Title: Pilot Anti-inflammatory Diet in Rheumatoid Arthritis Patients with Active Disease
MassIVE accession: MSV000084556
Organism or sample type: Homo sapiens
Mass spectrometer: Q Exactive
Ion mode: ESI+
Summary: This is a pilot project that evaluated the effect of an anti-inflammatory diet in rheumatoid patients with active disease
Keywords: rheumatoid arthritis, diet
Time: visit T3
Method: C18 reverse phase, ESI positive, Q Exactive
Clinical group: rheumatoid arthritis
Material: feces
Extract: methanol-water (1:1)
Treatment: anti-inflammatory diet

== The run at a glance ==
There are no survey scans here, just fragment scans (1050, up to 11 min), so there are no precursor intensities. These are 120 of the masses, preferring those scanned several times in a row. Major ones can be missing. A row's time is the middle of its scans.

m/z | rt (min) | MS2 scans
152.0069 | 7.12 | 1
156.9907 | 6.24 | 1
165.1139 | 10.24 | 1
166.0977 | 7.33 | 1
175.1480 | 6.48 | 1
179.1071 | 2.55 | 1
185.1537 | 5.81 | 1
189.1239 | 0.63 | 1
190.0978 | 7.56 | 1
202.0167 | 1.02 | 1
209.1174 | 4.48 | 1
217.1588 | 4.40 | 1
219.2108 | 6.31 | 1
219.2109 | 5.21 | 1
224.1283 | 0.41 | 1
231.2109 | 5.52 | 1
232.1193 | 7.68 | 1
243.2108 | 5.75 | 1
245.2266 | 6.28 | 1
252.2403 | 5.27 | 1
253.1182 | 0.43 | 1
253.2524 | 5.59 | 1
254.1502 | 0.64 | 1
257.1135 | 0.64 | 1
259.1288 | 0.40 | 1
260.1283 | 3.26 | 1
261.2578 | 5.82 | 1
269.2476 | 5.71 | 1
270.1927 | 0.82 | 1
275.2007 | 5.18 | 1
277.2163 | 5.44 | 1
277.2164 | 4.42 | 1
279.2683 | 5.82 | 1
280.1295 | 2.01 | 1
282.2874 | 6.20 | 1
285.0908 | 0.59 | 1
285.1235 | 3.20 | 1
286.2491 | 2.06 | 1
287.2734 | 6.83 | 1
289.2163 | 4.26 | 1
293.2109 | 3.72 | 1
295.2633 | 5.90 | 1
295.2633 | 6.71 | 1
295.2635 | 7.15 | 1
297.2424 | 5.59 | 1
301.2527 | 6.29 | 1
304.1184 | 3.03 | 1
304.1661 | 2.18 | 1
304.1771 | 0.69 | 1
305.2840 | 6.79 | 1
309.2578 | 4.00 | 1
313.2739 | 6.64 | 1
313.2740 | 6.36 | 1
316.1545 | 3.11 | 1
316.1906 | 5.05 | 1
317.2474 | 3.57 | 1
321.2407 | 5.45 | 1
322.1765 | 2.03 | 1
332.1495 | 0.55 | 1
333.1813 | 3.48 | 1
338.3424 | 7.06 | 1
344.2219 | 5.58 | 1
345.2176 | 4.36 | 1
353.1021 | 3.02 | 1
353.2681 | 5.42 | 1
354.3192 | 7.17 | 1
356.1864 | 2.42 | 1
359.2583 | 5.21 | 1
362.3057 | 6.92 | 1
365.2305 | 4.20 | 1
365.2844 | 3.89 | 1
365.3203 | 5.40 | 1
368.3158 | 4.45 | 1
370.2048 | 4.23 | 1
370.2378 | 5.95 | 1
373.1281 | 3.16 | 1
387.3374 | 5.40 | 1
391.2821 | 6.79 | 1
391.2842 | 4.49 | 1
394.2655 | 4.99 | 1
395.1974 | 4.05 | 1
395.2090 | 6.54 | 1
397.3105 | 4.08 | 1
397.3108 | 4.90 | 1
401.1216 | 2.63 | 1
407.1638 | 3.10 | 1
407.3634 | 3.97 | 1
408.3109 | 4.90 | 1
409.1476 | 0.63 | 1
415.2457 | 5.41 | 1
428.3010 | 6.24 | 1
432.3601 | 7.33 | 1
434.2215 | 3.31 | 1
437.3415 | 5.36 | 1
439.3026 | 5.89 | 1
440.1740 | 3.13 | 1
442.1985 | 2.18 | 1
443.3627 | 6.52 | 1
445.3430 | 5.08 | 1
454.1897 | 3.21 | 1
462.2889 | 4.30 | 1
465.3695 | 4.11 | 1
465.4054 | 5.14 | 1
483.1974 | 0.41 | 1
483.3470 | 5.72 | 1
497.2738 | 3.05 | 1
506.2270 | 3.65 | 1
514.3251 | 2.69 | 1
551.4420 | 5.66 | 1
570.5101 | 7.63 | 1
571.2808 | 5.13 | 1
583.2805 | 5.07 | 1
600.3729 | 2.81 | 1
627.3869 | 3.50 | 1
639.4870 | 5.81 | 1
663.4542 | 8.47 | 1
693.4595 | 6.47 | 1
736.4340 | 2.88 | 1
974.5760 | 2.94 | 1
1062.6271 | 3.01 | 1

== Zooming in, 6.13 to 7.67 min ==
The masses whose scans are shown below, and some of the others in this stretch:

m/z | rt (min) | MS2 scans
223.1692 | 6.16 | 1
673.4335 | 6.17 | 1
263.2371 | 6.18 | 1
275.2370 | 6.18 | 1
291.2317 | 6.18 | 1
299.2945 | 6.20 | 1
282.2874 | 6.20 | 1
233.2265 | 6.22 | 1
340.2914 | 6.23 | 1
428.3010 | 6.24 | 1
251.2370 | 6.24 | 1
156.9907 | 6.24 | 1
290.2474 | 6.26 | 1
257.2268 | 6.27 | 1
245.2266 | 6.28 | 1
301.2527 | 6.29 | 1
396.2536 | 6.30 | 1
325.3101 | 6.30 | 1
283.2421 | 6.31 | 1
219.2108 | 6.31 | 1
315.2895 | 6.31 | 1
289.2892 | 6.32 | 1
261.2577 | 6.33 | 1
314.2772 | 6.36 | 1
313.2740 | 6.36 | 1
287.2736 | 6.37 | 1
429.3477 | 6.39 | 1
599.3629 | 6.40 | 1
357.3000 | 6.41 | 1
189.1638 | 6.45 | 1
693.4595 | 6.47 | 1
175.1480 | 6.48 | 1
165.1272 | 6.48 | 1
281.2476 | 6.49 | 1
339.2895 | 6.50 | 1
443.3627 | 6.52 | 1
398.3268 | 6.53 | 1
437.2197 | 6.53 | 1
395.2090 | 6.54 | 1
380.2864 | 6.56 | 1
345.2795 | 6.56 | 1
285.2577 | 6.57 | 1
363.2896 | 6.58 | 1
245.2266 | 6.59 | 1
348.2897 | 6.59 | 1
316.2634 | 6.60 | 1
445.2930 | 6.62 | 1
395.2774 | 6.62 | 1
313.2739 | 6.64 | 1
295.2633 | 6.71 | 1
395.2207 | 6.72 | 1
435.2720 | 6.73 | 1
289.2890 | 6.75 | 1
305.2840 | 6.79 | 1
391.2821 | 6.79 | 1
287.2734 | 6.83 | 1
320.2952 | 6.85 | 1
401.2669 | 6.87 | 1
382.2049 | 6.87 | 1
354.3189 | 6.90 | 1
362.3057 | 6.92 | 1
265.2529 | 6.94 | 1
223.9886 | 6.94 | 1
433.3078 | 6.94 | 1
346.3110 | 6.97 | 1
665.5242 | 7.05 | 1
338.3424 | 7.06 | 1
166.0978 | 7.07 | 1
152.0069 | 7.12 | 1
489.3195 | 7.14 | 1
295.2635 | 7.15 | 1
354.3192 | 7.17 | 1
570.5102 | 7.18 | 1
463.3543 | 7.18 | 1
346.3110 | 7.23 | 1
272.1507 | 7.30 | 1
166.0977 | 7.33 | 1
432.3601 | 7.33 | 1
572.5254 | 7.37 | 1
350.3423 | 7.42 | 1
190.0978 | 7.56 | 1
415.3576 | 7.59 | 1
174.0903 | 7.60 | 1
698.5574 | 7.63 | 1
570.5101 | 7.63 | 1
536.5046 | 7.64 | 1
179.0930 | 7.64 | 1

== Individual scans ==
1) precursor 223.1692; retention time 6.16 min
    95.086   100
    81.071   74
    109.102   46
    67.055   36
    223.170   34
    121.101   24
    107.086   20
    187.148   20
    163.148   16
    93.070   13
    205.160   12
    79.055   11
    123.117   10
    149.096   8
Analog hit: FA 18:3 | [M+H]+ | delta -56.0626 | -C4H8. Ion C14H23O2+, neutral C14H22O2. Suggests C4H8 fewer (shorter chain). The formula is firmer than the structure.
Peaks:
m/z 223.170 C14H23O2+ (precursor)
m/z 205.160 C14H21O+
m/z 187.148 C14H19+
m/z 163.148 C12H19+
m/z 149.096 C10H13O+
m/z 123.117 C9H15+
m/z 121.101 C9H13+
m/z 109.102 C8H13+
m/z 107.086 C8H11+
m/z 95.086 C7H11+
m/z 93.070 C7H9+
m/z 81.071 C6H9+
m/z 79.055 C6H7+
m/z 67.055 C5H7+

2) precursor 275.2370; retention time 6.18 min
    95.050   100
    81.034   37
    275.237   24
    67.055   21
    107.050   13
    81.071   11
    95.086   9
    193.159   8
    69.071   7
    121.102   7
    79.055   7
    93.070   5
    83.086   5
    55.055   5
The ion is C19H31O+. Confidence 0.99.
Peaks:
m/z 275.237 C19H31O+ (precursor)
m/z 193.159 C13H21O+
m/z 121.102 C9H13+
m/z 107.050 C7H7O+
m/z 95.086 C7H11+
m/z 95.050 C6H7O+
m/z 93.070 C7H9+
m/z 83.086 C6H11+
m/z 81.071 C6H9+
m/z 81.034 C5H5O+
m/z 79.055 C6H7+
m/z 69.071 C5H9+
m/z 67.055 C5H7+
m/z 55.055 C4H7+

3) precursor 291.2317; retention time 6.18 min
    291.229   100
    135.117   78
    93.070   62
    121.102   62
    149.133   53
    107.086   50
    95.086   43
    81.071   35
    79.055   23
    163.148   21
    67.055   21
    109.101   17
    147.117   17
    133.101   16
Low-mass fragments fit 163.148 C12H19+, 149.133 C11H17+, 147.117 C11H15+, 135.117 C10H15+, 133.101 C10H13+, 121.102 C9H13+, 109.101 C8H13+, 107.086 C8H11+, 95.086 C7H11+, 93.070 C7H9+, 81.071 C6H9+, 79.055 C6H7+, 67.055 C5H7+. No formula scored well. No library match.

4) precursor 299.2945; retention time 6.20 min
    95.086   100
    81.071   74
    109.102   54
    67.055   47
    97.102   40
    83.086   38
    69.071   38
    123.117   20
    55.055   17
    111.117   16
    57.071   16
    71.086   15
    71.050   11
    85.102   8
Likely formula C19H38O2 ([M+H]+, ion C19H39O2+). Confidence 0.86.
Structure candidates for C19H38O2 [M+H]+, most likely first:
nonadec-10-ene-1,2-diol, CCCCCCCCC=CCCCCCCCC(O)CO: 0.07
10-hydroxynonadecan-2-one, CCCCCCCCCC(O)CCCCCCCC(C)=O: 0.05
something else: 0.88
Peaks:
m/z 123.117 C9H15+
m/z 111.117 C8H15+
m/z 109.102 C8H13+
m/z 97.102 C7H13+
m/z 95.086 C7H11+
m/z 85.102 C6H13+
m/z 83.086 C6H11+
m/z 81.071 C6H9+
m/z 71.086 C5H11+
m/z 71.050 C4H7O+
m/z 69.071 C5H9+
m/z 67.055 C5H7+
m/z 57.071 C4H9+
m/z 55.055 C4H7+

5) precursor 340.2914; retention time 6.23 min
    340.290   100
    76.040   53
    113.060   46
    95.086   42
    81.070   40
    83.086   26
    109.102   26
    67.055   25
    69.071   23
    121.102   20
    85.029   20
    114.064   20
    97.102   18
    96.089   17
Low-mass fragments fit 121.102 C9H13+, 113.060 C6H9O2+, 109.102 C8H13+, 97.102 C7H13+, 95.086 C7H11+, 85.029 C4H5O2+, 83.086 C6H11+, 81.070 C6H9+, 76.040 C2H6NO2+, 69.071 C5H9+, 67.055 C5H7+. No formula scored well. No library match.

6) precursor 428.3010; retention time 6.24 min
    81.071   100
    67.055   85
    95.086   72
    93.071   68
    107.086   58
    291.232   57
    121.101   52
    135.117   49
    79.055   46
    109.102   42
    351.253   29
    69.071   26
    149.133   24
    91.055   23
Likely formula C23H38O6 ([M+NH4]+, ion C23H42NO6+). Confidence 0.98. Likely class: Fatty Acyls.
Peaks:
m/z 351.253 C21H35O4+
m/z 291.232 C19H31O2+
m/z 149.133 C11H17+
m/z 135.117 C10H15+
m/z 121.101 C9H13+
m/z 109.102 C8H13+
m/z 107.086 C8H11+
m/z 95.086 C7H11+
m/z 93.071 C7H9+
m/z 91.055 C7H7+
m/z 81.071 C6H9+
m/z 79.055 C6H7+
m/z 69.071 C5H9+
m/z 67.055 C5H7+

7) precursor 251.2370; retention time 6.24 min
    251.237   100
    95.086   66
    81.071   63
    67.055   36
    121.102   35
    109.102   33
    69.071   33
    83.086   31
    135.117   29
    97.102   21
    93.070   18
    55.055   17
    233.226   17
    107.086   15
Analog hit: FA 18:1 | [M+H-H2O]+ | delta -14.0157 | -CH2. Ion formula C17H31O+.
Peaks:
m/z 251.237 C17H31O+ (precursor)
m/z 233.226 C17H29+
m/z 135.117 C10H15+
m/z 121.102 C9H13+
m/z 109.102 C8H13+
m/z 107.086 C8H11+
m/z 97.102 C7H13+
m/z 95.086 C7H11+
m/z 93.070 C7H9+
m/z 83.086 C6H11+
m/z 81.071 C6H9+
m/z 69.071 C5H9+
m/z 67.055 C5H7+
m/z 55.055 C4H7+

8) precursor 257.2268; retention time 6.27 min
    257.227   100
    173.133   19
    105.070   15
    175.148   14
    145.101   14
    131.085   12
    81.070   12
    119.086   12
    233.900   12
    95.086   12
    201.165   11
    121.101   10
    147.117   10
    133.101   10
The ion is C19H29+. Confidence 0.91.
Structure candidates for C19H30O [M+H-H2O]+, most likely first:
nonadeca-4,8,10,13,16-pentaen-7-ol, CCC=CCC=CCC=CC=CC(O)CC=CCCC: 0.18
CCC=CCC(O)C=CC=CCC=CCC=CCCC (in silico): 0.06
nonadeca-7,10,13,16-tetraen-2-one, CCC=CCC=CCC=CCC=CCCCCC(C)=O: 0.04
something else: 0.72
Peaks:
m/z 257.227 C19H29+ (precursor)
m/z 201.165 C15H21+
m/z 175.148 C13H19+
m/z 173.133 C13H17+
m/z 147.117 C11H15+
m/z 145.101 C11H13+
m/z 133.101 C10H13+
m/z 131.085 C10H11+
m/z 121.101 C9H13+
m/z 119.086 C9H11+
m/z 105.070 C8H9+
m/z 95.086 C7H11+
m/z 81.070 C6H9+

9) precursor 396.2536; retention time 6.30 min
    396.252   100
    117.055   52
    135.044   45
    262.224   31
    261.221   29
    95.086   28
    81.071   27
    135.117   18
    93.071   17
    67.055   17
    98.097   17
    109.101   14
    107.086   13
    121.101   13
Tentative composition C25H34NO3+. Confidence 0.73.
Peaks:
m/z 396.252 C25H34NO3+ (precursor)
m/z 261.221 C18H29O+
m/z 135.117 C10H15+
m/z 135.044 C8H7O2+
m/z 121.101 C9H13+
m/z 117.055 C5H9O3+
m/z 109.101 C8H13+
m/z 107.086 C8H11+
m/z 98.097 C6H12N+
m/z 95.086 C7H11+
m/z 93.071 C7H9+
m/z 81.071 C6H9+
m/z 67.055 C5H7+

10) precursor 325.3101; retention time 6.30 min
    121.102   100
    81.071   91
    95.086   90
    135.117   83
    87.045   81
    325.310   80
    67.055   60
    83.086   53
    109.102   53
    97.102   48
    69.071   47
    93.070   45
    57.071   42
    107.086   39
A weak lead: FA 21:1, C21H40O2, [M+H]+. Confidence 0.68.
Peaks:
m/z 325.310 C21H41O2+ (precursor)
m/z 135.117 C10H15+
m/z 121.102 C9H13+
m/z 109.102 C8H13+
m/z 107.086 C8H11+
m/z 97.102 C7H13+
m/z 95.086 C7H11+
m/z 93.070 C7H9+
m/z 87.045 C4H7O2+
m/z 83.086 C6H11+
m/z 81.071 C6H9+
m/z 69.071 C5H9+
m/z 67.055 C5H7+
m/z 57.071 C4H9+

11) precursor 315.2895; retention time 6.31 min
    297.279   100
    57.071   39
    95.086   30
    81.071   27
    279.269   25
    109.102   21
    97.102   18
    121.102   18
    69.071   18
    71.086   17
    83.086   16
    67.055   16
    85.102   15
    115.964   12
Likely formula C19H38O3 ([M+H]+, ion C19H39O3+). Confidence 0.94. Likely class: Fatty Acyls.
Structure candidates for C19H38O3 [M+H]+, most likely first:
1,2-dihydroxynonadecan-4-one, CCCCCCCCCCCCCCCC(=O)CC(O)CO: 0.45
something else: 0.55
Peaks:
m/z 297.279 C19H37O2+
m/z 279.269 C19H35O+
m/z 121.102 C9H13+
m/z 109.102 C8H13+
m/z 97.102 C7H13+
m/z 95.086 C7H11+
m/z 85.102 C6H13+
m/z 83.086 C6H11+
m/z 81.071 C6H9+
m/z 71.086 C5H11+
m/z 69.071 C5H9+
m/z 67.055 C5H7+
m/z 57.071 C4H9+

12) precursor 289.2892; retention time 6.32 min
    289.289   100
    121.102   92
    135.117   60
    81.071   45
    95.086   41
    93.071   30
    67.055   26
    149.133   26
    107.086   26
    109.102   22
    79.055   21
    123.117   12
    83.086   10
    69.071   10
Comes out with scan 10, and together they fit one molecule, C21H40O2, as [M+H]+ there and [M+H-2H2O]+ here. So this ion is probably C21H37+.
Peaks:
m/z 289.289 C21H37+ (precursor)
m/z 149.133 C11H17+
m/z 135.117 C10H15+
m/z 123.117 C9H15+
m/z 121.102 C9H13+
m/z 109.102 C8H13+
m/z 107.086 C8H11+
m/z 95.086 C7H11+
m/z 93.071 C7H9+
m/z 83.086 C6H11+
m/z 81.071 C6H9+
m/z 79.055 C6H7+
m/z 69.071 C5H9+
m/z 67.055 C5H7+

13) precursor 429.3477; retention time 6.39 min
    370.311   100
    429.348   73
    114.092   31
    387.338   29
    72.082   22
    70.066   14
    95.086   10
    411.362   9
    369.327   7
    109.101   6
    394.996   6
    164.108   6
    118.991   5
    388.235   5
Tentative composition C27H45N2O2+. Confidence 0.79.
Peaks:
m/z 429.348 C27H45N2O2+ (precursor)
m/z 387.338 C25H43N2O+
m/z 370.311 C25H40NO+
m/z 369.327 C25H41N2+
m/z 164.108 C10H14NO+
m/z 114.092 C6H12NO+
m/z 109.101 C8H13+
m/z 95.086 C7H11+
m/z 72.082 C4H10N+
m/z 70.066 C4H8N+

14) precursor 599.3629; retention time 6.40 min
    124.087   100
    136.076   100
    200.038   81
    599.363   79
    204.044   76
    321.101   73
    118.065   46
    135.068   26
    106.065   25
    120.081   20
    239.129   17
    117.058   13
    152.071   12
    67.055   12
Low-mass fragments fit 152.071 C8H10NO2+, 136.076 C8H10NO+, 124.087 C6H10N3+, 120.081 C8H10N+, 118.065 C8H8N+, 106.065 C7H8N+, 67.055 C5H7+. Possible markers: 136.076 (tyrosine immonium), 120.081 (phenylalanine immonium). No formula scored well. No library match.

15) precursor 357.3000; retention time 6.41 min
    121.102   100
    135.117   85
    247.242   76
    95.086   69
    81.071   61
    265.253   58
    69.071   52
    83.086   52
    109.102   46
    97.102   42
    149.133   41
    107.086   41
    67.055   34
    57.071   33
[M+H]+ of MG 18:1, C21H40O4. Confidence 0.97.
Peaks:
m/z 265.253 C18H33O+
m/z 247.242 C18H31+
m/z 149.133 C11H17+
m/z 135.117 C10H15+
m/z 121.102 C9H13+
m/z 109.102 C8H13+
m/z 107.086 C8H11+
m/z 97.102 C7H13+
m/z 95.086 C7H11+
m/z 83.086 C6H11+
m/z 81.071 C6H9+
m/z 69.071 C5H9+
m/z 67.055 C5H7+
m/z 57.071 C4H9+

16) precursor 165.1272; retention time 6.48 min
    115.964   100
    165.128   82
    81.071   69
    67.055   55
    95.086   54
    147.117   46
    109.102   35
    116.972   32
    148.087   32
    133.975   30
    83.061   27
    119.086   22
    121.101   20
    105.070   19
The ion is C11H17O+. Confidence 1.00.
Peaks:
m/z 165.128 C11H17O+ (precursor)
m/z 147.117 C11H15+
m/z 121.101 C9H13+
m/z 119.086 C9H11+
m/z 109.102 C8H13+
m/z 105.070 C8H9+
m/z 95.086 C7H11+
m/z 81.071 C6H9+
m/z 67.055 C5H7+

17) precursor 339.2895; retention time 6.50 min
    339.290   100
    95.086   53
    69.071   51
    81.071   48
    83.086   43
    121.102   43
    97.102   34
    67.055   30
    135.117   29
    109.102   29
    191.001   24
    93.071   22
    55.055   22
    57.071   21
Likely formula C21H40O4 ([M+H-H2O]+, ion C21H39O3+). Confidence 0.96. Likely class: Glycerolipids.
Peaks:
m/z 339.290 C21H39O3+ (precursor)
m/z 135.117 C10H15+
m/z 121.102 C9H13+
m/z 109.102 C8H13+
m/z 97.102 C7H13+
m/z 95.086 C7H11+
m/z 93.071 C7H9+
m/z 83.086 C6H11+
m/z 81.071 C6H9+
m/z 69.071 C5H9+
m/z 67.055 C5H7+
m/z 57.071 C4H9+
m/z 55.055 C4H7+

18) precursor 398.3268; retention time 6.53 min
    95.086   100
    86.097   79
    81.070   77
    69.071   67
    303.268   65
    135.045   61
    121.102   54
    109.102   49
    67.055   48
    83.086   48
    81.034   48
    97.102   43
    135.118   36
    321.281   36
The ion is C23H44NO4+. Confidence 1.00.
Peaks:
m/z 321.281 C21H37O2+
m/z 135.118 C10H15+
m/z 135.045 C8H7O2+
m/z 121.102 C9H13+
m/z 109.102 C8H13+
m/z 97.102 C7H13+
m/z 95.086 C7H11+
m/z 83.086 C6H11+
m/z 81.070 C6H9+
m/z 81.034 C5H5O+
m/z 69.071 C5H9+
m/z 67.055 C5H7+

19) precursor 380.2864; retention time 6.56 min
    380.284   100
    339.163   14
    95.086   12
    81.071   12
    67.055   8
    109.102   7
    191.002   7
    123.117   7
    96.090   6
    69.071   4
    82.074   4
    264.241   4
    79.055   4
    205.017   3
Low-mass fragments fit 123.117 C9H15+, 109.102 C8H13+, 95.086 C7H11+, 81.071 C6H9+, 79.055 C6H7+, 69.071 C5H9+, 67.055 C5H7+. No formula scored well. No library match.

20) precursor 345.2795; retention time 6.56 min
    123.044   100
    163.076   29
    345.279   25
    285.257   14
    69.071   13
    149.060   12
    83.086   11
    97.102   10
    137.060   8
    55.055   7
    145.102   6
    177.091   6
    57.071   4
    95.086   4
The ion is C23H37O2+. Confidence 1.00.
Peaks:
m/z 345.279 C23H37O2+ (precursor)
m/z 177.091 C11H13O2+
m/z 163.076 C10H11O2+
m/z 149.060 C9H9O2+
m/z 145.102 C11H13+
m/z 137.060 C8H9O2+
m/z 123.044 C7H7O2+
m/z 97.102 C7H13+
m/z 95.086 C7H11+
m/z 83.086 C6H11+
m/z 69.071 C5H9+
m/z 57.071 C4H9+
m/z 55.055 C4H7+

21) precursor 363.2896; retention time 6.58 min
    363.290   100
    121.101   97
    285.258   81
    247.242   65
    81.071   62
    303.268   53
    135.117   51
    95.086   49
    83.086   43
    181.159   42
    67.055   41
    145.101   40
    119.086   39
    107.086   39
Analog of FA 20:4; mass difference +58.0419, +C3H6O. That gives C23H38O3 ([M+H]+). The link is tentative.
Peaks:
m/z 363.290 C23H39O3+ (precursor)
m/z 303.268 C21H35O+
m/z 181.159 C12H21O+
m/z 145.101 C11H13+
m/z 135.117 C10H15+
m/z 121.101 C9H13+
m/z 119.086 C9H11+
m/z 107.086 C8H11+
m/z 95.086 C7H11+
m/z 83.086 C6H11+
m/z 81.071 C6H9+
m/z 67.055 C5H7+

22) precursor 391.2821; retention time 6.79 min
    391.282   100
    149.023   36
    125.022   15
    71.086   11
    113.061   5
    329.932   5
The ion is C22H40NaO4+.

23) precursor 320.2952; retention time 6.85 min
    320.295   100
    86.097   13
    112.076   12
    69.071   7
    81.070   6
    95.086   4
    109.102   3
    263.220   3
A weak lead: FA 16:2 amide of piperidine, C21H37NO, [M+H]+. Confidence 0.65.
Peaks:
m/z 320.295 C21H38NO+ (precursor)
m/z 112.076 C6H10NO+
m/z 109.102 C8H13+
m/z 95.086 C7H11+
m/z 86.097 C5H12N+
m/z 81.070 C6H9+
m/z 69.071 C5H9+

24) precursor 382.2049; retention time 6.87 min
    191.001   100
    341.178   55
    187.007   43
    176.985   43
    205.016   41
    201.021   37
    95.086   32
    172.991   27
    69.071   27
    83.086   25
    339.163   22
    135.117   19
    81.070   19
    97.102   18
Low-mass fragments fit 135.117 C10H15+, 97.102 C7H13+, 95.086 C7H11+, 83.086 C6H11+, 81.070 C6H9+, 69.071 C5H9+. No formula scored well. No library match.

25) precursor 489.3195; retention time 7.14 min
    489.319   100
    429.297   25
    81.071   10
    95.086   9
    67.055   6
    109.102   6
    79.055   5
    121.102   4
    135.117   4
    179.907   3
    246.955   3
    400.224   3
Likely formula C27H46O6 ([M+Na]+, ion C27H46NaO6+). Confidence 0.95.
Peaks:
m/z 489.319 C27H46NaO6+ (precursor)
m/z 135.117 C10H15+
m/z 121.102 C9H13+
m/z 109.102 C8H13+
m/z 95.086 C7H11+
m/z 81.071 C6H9+
m/z 79.055 C6H7+
m/z 67.055 C5H7+

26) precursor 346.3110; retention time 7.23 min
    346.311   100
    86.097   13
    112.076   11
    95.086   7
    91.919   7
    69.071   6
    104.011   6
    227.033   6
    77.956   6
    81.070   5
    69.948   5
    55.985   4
A weak lead: FA 18:3 amide of piperidine, C23H39NO, [M+H]+. Confidence 0.59.
Peaks:
m/z 346.311 C23H40NO+ (precursor)
m/z 112.076 C6H10NO+
m/z 95.086 C7H11+
m/z 86.097 C5H12N+
m/z 81.070 C6H9+
m/z 69.071 C5H9+

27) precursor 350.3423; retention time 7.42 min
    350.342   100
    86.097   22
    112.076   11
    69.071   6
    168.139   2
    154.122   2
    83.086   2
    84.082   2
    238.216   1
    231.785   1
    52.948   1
Likely formula C23H43NO ([M+H]+, ion C23H44NO+). Confidence 0.89.
Peaks:
m/z 350.342 C23H44NO+ (precursor)
m/z 168.139 C10H18NO+
m/z 154.122 C9H16NO+
m/z 112.076 C6H10NO+
m/z 86.097 C5H12N+
m/z 84.082 C5H10N+
m/z 83.086 C6H11+
m/z 69.071 C5H9+

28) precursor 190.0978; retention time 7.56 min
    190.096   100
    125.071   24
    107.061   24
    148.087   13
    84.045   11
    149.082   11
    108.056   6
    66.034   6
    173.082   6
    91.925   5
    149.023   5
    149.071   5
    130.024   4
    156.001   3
Neutral losses: C2H2O to 148.087. Ranked ion formulas (unconfirmed): C10H12N3O+ 0.84. The first would be C10H11N3O as [M+H]+. If C10H12N3O+: fragments: 149.071 C8H9N2O+, 148.087 C8H10N3+, 125.071 C6H9N2O+, 108.056 C5H6N3+, 107.061 C6H7N2+, 84.045 C4H6NO+, 66.034 C4H4N+. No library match.

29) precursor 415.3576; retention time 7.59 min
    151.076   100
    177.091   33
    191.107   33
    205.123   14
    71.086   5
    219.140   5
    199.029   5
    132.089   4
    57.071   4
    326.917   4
The ion is C28H47O2+. Confidence 0.99.
Peaks:
m/z 219.140 C14H19O2+
m/z 205.123 C13H17O2+
m/z 191.107 C12H15O2+
m/z 177.091 C11H13O2+
m/z 151.076 C9H11O2+
m/z 71.086 C5H11+

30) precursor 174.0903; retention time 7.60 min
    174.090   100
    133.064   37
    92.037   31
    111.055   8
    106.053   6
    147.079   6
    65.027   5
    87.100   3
Neutral losses: HCN to 147.079. No formula scored well. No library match.

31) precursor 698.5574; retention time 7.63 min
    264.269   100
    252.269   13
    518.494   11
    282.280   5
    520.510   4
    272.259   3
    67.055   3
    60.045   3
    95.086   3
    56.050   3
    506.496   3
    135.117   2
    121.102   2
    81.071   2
The fragments point to hexosylceramide: HexCer 18:1;O2/16:1, C40H75NO8, [M+H]+.
Peaks:
m/z 520.510 C34H66NO2+
m/z 518.494 C34H64NO2+
m/z 282.280 C18H36NO+
m/z 264.269 C18H34N+
m/z 252.269 C17H34N+

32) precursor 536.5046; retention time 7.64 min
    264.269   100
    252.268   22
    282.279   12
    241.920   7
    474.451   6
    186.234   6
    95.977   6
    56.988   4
Level 3: Cer 18:1;O2/16:1 | C34H65NO3 | [M+H]+.
Peaks:
m/z 282.279 C18H36NO+
m/z 264.269 C18H34N+
m/z 252.268 C17H34N+

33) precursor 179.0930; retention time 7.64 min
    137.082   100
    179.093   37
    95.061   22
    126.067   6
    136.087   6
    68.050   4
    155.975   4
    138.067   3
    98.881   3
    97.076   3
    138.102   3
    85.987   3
Likely formula C8H10N4O ([M+H]+, ion C8H11N4O+). Confidence 0.88.
Peaks:
m/z 179.093 C8H11N4O+ (precursor)
m/z 137.082 C6H9N4+
m/z 136.087 C7H10N3+
m/z 126.067 C5H8N3O+
m/z 95.061 C5H7N2+
m/z 68.050 C4H6N+

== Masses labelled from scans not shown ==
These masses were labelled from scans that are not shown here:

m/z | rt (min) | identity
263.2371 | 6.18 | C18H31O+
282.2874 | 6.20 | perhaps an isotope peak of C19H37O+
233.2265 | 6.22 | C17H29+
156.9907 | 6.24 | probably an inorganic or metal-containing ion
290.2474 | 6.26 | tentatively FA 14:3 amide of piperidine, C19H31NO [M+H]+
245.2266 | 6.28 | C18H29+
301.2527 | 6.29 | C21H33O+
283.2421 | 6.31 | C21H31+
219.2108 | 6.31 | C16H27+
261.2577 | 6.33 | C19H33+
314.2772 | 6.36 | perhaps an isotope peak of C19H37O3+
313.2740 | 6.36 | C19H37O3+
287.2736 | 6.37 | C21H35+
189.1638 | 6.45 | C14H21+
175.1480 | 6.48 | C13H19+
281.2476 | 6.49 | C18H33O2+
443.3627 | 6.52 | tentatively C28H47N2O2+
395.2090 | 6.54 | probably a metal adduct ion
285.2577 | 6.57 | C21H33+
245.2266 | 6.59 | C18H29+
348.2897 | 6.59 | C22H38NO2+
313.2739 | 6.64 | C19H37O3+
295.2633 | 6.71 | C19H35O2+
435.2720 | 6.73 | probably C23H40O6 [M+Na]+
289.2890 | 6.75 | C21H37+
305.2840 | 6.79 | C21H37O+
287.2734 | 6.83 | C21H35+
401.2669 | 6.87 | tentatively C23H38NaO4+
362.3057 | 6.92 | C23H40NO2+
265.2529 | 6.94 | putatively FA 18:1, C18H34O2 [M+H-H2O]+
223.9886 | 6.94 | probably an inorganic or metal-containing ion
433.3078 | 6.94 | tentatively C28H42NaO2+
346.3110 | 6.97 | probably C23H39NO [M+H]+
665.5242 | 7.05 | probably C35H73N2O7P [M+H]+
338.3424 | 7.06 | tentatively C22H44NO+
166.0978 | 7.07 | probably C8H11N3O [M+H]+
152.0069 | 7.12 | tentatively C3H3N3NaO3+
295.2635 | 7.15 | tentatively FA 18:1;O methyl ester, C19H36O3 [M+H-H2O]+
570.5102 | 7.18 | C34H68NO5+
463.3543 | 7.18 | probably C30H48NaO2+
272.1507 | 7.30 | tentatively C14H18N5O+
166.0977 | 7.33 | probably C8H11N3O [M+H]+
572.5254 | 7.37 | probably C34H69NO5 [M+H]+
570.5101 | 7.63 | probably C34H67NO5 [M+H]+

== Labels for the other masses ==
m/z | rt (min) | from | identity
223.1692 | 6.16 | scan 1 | probably C14H22O2 [M+H]+
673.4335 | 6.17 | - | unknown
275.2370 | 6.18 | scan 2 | C19H31O+
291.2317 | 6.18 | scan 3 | unknown
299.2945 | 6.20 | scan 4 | probably C19H38O2 [M+H]+
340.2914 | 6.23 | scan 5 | unknown
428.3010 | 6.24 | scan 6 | probably C23H38O6 [M+NH4]+
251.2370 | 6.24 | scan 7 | C17H31O+
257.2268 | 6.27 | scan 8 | C19H29+
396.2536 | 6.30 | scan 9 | tentatively C25H34NO3+
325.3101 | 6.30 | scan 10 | tentatively FA 21:1, C21H40O2 [M+H]+
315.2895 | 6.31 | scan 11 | probably C19H38O3 [M+H]+
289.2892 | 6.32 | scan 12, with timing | probably [M+H-2H2O]+ of the molecule that gives 325.3101 (tentatively FA 21:1)
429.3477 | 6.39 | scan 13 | tentatively C27H45N2O2+
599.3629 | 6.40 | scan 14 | unknown
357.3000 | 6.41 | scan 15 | MG 18:1, C21H40O4 [M+H]+
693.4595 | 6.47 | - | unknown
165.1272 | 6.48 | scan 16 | C11H17O+
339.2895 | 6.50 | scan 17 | probably C21H40O4 [M+H-H2O]+
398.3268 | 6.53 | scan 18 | C23H44NO4+
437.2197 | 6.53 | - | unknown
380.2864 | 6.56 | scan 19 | unknown
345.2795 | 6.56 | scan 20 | C23H37O2+
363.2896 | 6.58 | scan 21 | probably C23H38O3 [M+H]+
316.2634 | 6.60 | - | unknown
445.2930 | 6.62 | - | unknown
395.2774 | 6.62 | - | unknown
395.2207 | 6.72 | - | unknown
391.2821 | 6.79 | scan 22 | probably C22H40NaO4+
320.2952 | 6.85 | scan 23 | tentatively FA 16:2 amide of piperidine, C21H37NO [M+H]+
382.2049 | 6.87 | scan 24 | unknown
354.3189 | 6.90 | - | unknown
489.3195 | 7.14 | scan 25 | probably C27H46O6 [M+Na]+
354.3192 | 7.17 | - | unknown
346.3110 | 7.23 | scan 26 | tentatively FA 18:3 amide of piperidine, C23H39NO [M+H]+
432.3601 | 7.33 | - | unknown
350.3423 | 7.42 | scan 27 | probably C23H43NO [M+H]+
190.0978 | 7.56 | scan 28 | unknown
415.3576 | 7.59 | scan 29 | C28H47O2+
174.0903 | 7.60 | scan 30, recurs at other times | unknown (perhaps background, or a peak's tail)
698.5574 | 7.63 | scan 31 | HexCer 18:1;O2/16:1, C40H75NO8 [M+H]+
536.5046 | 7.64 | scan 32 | Cer 18:1;O2/16:1, C34H65NO3 [M+H]+
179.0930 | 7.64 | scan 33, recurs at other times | probably C8H10N4O [M+H]+ (perhaps background, or a peak's tail)

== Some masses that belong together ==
- At 6.30 min, 2 masses probably come from one molecule, tentatively FA 21:1 (C21H40O2): 325.3101 [M+H]+ and 289.2892 [M+H-2H2O]+.